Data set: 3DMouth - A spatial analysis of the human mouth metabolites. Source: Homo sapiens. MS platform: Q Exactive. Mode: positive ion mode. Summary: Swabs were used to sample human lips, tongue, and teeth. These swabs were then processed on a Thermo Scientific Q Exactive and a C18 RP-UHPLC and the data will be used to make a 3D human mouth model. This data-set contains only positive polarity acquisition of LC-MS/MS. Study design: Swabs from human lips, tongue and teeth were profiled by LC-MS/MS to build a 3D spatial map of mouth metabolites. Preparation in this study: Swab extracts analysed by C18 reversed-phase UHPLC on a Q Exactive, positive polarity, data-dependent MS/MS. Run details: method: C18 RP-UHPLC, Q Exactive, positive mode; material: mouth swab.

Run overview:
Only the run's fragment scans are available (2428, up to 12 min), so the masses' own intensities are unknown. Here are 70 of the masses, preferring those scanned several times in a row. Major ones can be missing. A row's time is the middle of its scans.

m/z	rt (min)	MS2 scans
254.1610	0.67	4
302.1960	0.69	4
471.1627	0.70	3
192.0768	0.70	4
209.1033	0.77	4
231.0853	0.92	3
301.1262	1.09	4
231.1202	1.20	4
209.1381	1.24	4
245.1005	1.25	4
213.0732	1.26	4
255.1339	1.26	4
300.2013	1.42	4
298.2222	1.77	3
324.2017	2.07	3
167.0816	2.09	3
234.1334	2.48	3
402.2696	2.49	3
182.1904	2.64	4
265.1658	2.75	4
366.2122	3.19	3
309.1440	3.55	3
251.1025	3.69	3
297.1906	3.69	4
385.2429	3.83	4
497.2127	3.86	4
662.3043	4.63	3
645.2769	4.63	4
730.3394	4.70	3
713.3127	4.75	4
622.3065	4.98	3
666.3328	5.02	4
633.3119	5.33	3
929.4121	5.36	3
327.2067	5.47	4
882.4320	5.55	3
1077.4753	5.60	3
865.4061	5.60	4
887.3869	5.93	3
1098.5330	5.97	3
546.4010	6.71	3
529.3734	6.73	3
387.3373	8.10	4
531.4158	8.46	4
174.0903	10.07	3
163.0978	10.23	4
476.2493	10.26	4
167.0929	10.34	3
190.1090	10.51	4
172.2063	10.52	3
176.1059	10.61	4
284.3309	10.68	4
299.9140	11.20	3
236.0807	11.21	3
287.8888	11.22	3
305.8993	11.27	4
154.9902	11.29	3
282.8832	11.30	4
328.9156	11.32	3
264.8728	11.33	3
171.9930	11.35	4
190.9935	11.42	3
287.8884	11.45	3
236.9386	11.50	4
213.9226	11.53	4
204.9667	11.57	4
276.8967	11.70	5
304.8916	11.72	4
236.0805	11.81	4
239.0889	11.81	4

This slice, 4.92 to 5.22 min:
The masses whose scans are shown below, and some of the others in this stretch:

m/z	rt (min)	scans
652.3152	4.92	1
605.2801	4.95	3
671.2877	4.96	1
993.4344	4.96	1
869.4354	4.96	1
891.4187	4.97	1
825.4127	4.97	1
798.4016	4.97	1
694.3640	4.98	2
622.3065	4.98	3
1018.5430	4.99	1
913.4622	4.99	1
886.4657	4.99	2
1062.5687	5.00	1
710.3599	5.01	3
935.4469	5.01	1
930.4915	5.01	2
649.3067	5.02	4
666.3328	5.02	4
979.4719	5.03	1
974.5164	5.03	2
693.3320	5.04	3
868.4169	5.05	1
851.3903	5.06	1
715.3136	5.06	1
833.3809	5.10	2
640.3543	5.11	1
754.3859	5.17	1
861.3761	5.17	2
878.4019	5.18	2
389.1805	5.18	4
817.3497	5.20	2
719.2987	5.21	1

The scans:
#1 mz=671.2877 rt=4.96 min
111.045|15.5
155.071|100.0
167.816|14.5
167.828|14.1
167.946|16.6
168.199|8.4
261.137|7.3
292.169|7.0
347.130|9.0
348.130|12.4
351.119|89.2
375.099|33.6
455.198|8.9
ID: Likely formula C30H48O15 ([M+Na]+, ion C30H48NaO15+). Another ion of the same compound would help confirm this.
Peak assignments:
  111.045 = C6H7O2+
  261.137 = C12H21O6+
  455.198 = C22H31O10+

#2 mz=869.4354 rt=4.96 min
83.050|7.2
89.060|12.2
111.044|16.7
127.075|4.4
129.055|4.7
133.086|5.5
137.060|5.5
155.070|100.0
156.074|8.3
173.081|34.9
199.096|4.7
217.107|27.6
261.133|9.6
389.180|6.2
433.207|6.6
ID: Best ion formula, uncertain: C40H69O20+. Another ion of the same compound would help confirm this.
Peak assignments:
  83.050 = C5H7O+
  89.060 = C4H9O2+
  111.044 = C6H7O2+
  127.075 = C7H11O2+
  129.055 = C6H9O3+
  137.060 = C8H9O2+
  199.096 = C10H15O4+
  217.107 = C10H17O5+
  261.133 = C12H21O6+

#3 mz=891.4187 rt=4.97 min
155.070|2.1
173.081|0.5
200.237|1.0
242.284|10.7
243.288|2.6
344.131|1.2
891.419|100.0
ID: Best ion formula, uncertain: C40H68NaO20+. Another ion of the same compound would help confirm this.

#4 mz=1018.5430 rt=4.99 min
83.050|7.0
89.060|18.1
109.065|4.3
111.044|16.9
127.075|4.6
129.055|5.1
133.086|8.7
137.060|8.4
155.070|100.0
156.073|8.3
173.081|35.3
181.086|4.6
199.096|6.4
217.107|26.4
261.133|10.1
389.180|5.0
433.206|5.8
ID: Best ion formula, uncertain: C46H84NO23+.
Peak assignments:
  83.050 = C5H7O+
  89.060 = C4H9O2+
  109.065 = C7H9O+
  111.044 = C6H7O2+
  127.075 = C7H11O2+
  129.055 = C6H9O3+
  137.060 = C8H9O2+
  181.086 = C10H13O3+
  199.096 = C10H15O4+
  217.107 = C10H17O5+
  261.133 = C12H21O6+

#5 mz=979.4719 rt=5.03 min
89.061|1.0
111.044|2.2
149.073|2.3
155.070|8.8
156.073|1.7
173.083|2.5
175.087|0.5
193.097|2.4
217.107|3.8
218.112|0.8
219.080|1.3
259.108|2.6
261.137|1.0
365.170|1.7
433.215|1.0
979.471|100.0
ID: Best ion formula, uncertain: C44H76NaO22+. Another ion of the same compound would help confirm this.
Peak assignments:
  89.061 = C4H9O2+
  111.044 = C6H7O2+
  261.137 = C12H21O6+
  979.471 = C44H76NaO22+ precursor

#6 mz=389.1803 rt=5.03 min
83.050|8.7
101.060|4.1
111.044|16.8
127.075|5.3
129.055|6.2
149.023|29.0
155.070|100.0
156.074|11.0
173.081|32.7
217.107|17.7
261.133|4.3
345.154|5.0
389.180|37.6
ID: Tentatively 1,4,7,14,17-pentaoxacyclotricosane-8,13,18,23-tetrone, O=C1CCCCC(=O)OCCOC(=O)CCCCC(=O)OCCOCCO1 (C18H28O9, [M+H]+).
Possible structures for C18H28O9 [M+H]+ (probability):
  65% 1,4,7,14,17-pentaoxacyclotricosane-8,13,18,23-tetrone, O=C1CCCCC(=O)OCCOC(=O)CCCCC(=O)OCCOCCO1
  35% none of these
Peak assignments:
  83.050 = C5H7O+
  101.060 = C5H9O2+
  111.044 = C6H7O2+
  127.075 = C7H11O2+
  129.055 = C6H9O3+
  149.023 = C8H5O3+
  217.107 = C10H17O5+
  261.133 = C12H21O6+
  345.154 = C16H25O8+ (loss of C2H4O)
  389.180 = C18H29O9+ precursor

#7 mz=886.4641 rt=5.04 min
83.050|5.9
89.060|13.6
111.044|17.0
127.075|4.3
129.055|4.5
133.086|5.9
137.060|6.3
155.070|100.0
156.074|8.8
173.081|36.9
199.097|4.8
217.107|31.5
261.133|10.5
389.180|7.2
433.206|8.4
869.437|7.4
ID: Best ion formula, uncertain: C40H72NO20+.
Peak assignments:
  83.050 = C5H7O+
  89.060 = C4H9O2+
  111.044 = C6H7O2+
  127.075 = C7H11O2+
  129.055 = C6H9O3+
  137.060 = C8H9O2+
  199.097 = C10H15O4+
  217.107 = C10H17O5+
  261.133 = C12H21O6+
  869.437 = C40H69O20+ (loss of NH3)

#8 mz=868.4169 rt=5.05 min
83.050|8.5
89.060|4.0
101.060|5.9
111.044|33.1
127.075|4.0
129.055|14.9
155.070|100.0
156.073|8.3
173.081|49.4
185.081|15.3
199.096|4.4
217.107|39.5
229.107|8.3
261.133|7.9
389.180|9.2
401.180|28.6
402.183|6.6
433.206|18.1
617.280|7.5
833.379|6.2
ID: Best ion formula, uncertain: C39H66NO20+.
Peak assignments:
  83.050 = C5H7O+
  89.060 = C4H9O2+
  101.060 = C5H9O2+
  111.044 = C6H7O2+
  127.075 = C7H11O2+
  129.055 = C6H9O3+
  185.081 = C9H13O4+
  199.096 = C10H15O4+
  217.107 = C10H17O5+
  229.107 = C11H17O5+
  261.133 = C12H21O6+
  617.280 = C29H45O14+
  833.379 = C39H61O19+ (loss of H2O + NH3)

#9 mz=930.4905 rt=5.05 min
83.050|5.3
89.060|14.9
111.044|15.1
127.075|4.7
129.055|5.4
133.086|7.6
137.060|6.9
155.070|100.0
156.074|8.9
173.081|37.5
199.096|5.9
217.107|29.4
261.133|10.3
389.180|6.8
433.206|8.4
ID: Best ion formula, uncertain: C42H76NO21+.
Peak assignments:
  83.050 = C5H7O+
  89.060 = C4H9O2+
  111.044 = C6H7O2+
  127.075 = C7H11O2+
  129.055 = C6H9O3+
  137.060 = C8H9O2+
  199.096 = C10H15O4+
  217.107 = C10H17O5+
  261.133 = C12H21O6+

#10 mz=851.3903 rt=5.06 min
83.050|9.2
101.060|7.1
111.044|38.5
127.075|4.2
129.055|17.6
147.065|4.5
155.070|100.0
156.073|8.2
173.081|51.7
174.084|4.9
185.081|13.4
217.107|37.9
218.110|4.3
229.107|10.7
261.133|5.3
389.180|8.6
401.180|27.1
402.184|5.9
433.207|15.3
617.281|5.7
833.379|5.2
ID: Best ion formula, uncertain: C39H63O20+.
Peak assignments:
  83.050 = C5H7O+
  101.060 = C5H9O2+
  111.044 = C6H7O2+
  127.075 = C7H11O2+
  129.055 = C6H9O3+
  147.065 = C6H11O4+
  185.081 = C9H13O4+
  217.107 = C10H17O5+
  229.107 = C11H17O5+
  261.133 = C12H21O6+
  617.281 = C29H45O14+
  833.379 = C39H61O19+ (loss of H2O)

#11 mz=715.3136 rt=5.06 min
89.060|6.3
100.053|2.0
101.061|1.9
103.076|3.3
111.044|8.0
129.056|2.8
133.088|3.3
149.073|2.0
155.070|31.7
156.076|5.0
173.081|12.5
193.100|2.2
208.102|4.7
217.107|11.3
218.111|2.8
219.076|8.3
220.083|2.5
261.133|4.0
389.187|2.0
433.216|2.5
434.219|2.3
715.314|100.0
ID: Likely formula C32H52O16 ([M+Na]+, ion C32H52NaO16+). Likely class: Carboxylic acids and derivatives. Another ion of the same compound would help confirm this.
Peak assignments:
  89.060 = C4H9O2+
  101.061 = C5H9O2+
  103.076 = C5H11O2+
  111.044 = C6H7O2+
  129.056 = C6H9O3+
  715.314 = C32H52NaO16+ precursor

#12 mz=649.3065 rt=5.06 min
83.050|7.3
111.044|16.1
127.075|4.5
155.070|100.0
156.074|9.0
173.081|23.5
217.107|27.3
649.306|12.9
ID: Best ion formula, uncertain: C30H49O15+.
Possible structures for C30H48O15 [M+H]+ (probability):
  22% O=C1CCCCC(=O)OCCOCCOC(=O)CCCCC(=O)OCCOCCOC(=O)CCCCC(=O)OCCOCCO1 (in silico)
  78% none of these
Peak assignments:
  83.050 = C5H7O+
  111.044 = C6H7O2+
  127.075 = C7H11O2+
  217.107 = C10H17O5+
  649.306 = C30H49O15+ precursor

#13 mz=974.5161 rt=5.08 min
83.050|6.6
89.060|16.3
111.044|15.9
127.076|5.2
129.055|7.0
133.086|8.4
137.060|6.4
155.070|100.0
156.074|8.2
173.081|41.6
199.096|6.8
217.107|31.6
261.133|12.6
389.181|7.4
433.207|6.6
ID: Best ion formula, uncertain: C44H80NO22+.
Peak assignments:
  83.050 = C5H7O+
  89.060 = C4H9O2+
  111.044 = C6H7O2+
  127.076 = C7H11O2+
  129.055 = C6H9O3+
  137.060 = C8H9O2+
  199.096 = C10H15O4+
  217.107 = C10H17O5+
  261.133 = C12H21O6+

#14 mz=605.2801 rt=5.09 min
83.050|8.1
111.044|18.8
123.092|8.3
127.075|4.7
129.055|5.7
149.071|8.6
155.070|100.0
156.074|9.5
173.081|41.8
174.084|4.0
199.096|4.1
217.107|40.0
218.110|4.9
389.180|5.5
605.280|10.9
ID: Best ion formula, uncertain: C28H45O14+. A better scan would help confirm this.
Peak assignments:
  83.050 = C5H7O+
  111.044 = C6H7O2+
  127.075 = C7H11O2+
  129.055 = C6H9O3+
  199.096 = C10H15O4+
  217.107 = C10H17O5+
  389.180 = C18H29O9+
  605.280 = C28H45O14+ precursor

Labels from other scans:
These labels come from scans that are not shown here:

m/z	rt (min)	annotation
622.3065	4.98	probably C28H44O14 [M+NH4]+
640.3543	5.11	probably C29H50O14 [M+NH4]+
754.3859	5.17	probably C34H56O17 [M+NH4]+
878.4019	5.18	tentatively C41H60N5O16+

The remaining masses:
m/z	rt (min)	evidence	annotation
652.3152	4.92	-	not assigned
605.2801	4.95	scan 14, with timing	probably [M+H]+ of the molecule that gives 622.3065 (C28H44O14)
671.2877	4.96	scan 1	probably C30H48O15 [M+Na]+
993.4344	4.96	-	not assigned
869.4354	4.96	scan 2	tentatively C40H69O20+
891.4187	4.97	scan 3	tentatively C40H68NaO20+
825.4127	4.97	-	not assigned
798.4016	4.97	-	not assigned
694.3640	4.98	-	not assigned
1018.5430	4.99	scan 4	tentatively C46H84NO23+, in a PEG-type series, so probably a contaminant
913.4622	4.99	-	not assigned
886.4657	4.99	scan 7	tentatively C40H72NO20+, in a PEG-type series, so probably a contaminant
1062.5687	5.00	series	likely a PEG-type polymer or detergent, one of a series 44.026 Da apart in neutral mass
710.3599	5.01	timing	probably [M+NH4]+ of the molecule that gives 715.3136 (C32H52O16)
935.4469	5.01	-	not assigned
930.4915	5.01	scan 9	tentatively C42H76NO21+, in a PEG-type series, so probably a contaminant
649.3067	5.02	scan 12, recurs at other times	tentatively C30H49O15+ (perhaps background, or a peak's tail)
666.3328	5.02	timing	probably [M+NH4]+ of the molecule that gives 671.2877 (C30H48O15)
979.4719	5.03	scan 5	tentatively C44H76NaO22+
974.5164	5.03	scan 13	tentatively C44H80NO22+, in a PEG-type series, so probably a contaminant
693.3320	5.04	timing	probably [M+H]+ of the molecule that gives 715.3136 (C32H52O16)
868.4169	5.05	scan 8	tentatively C39H66NO20+
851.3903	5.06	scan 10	tentatively C39H63O20+
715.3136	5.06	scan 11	probably C32H52O16 [M+Na]+
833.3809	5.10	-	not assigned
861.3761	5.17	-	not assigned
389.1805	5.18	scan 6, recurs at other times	tentatively 1,4,7,14,17-pentaoxacyclotricosane-8,13,18,23-tetrone, C18H28O9 [M+H]+, usually a lab contaminant (perhaps background, or a peak's tail)
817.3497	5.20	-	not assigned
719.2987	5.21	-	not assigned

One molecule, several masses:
- At 4.96 min, 2 masses probably come from one molecule, C30H48O15: 671.2877 [M+Na]+ and 666.3328 [M+NH4]+.
- At 4.98 min, 2 masses probably come from one molecule, C28H44O14: 622.3065 [M+NH4]+ and 605.2801 [M+H]+.
- At 5.06 min, 3 masses probably come from one molecule, C32H52O16: 715.3136 [M+Na]+, 693.3320 [M+H]+ and 710.3599 [M+NH4]+.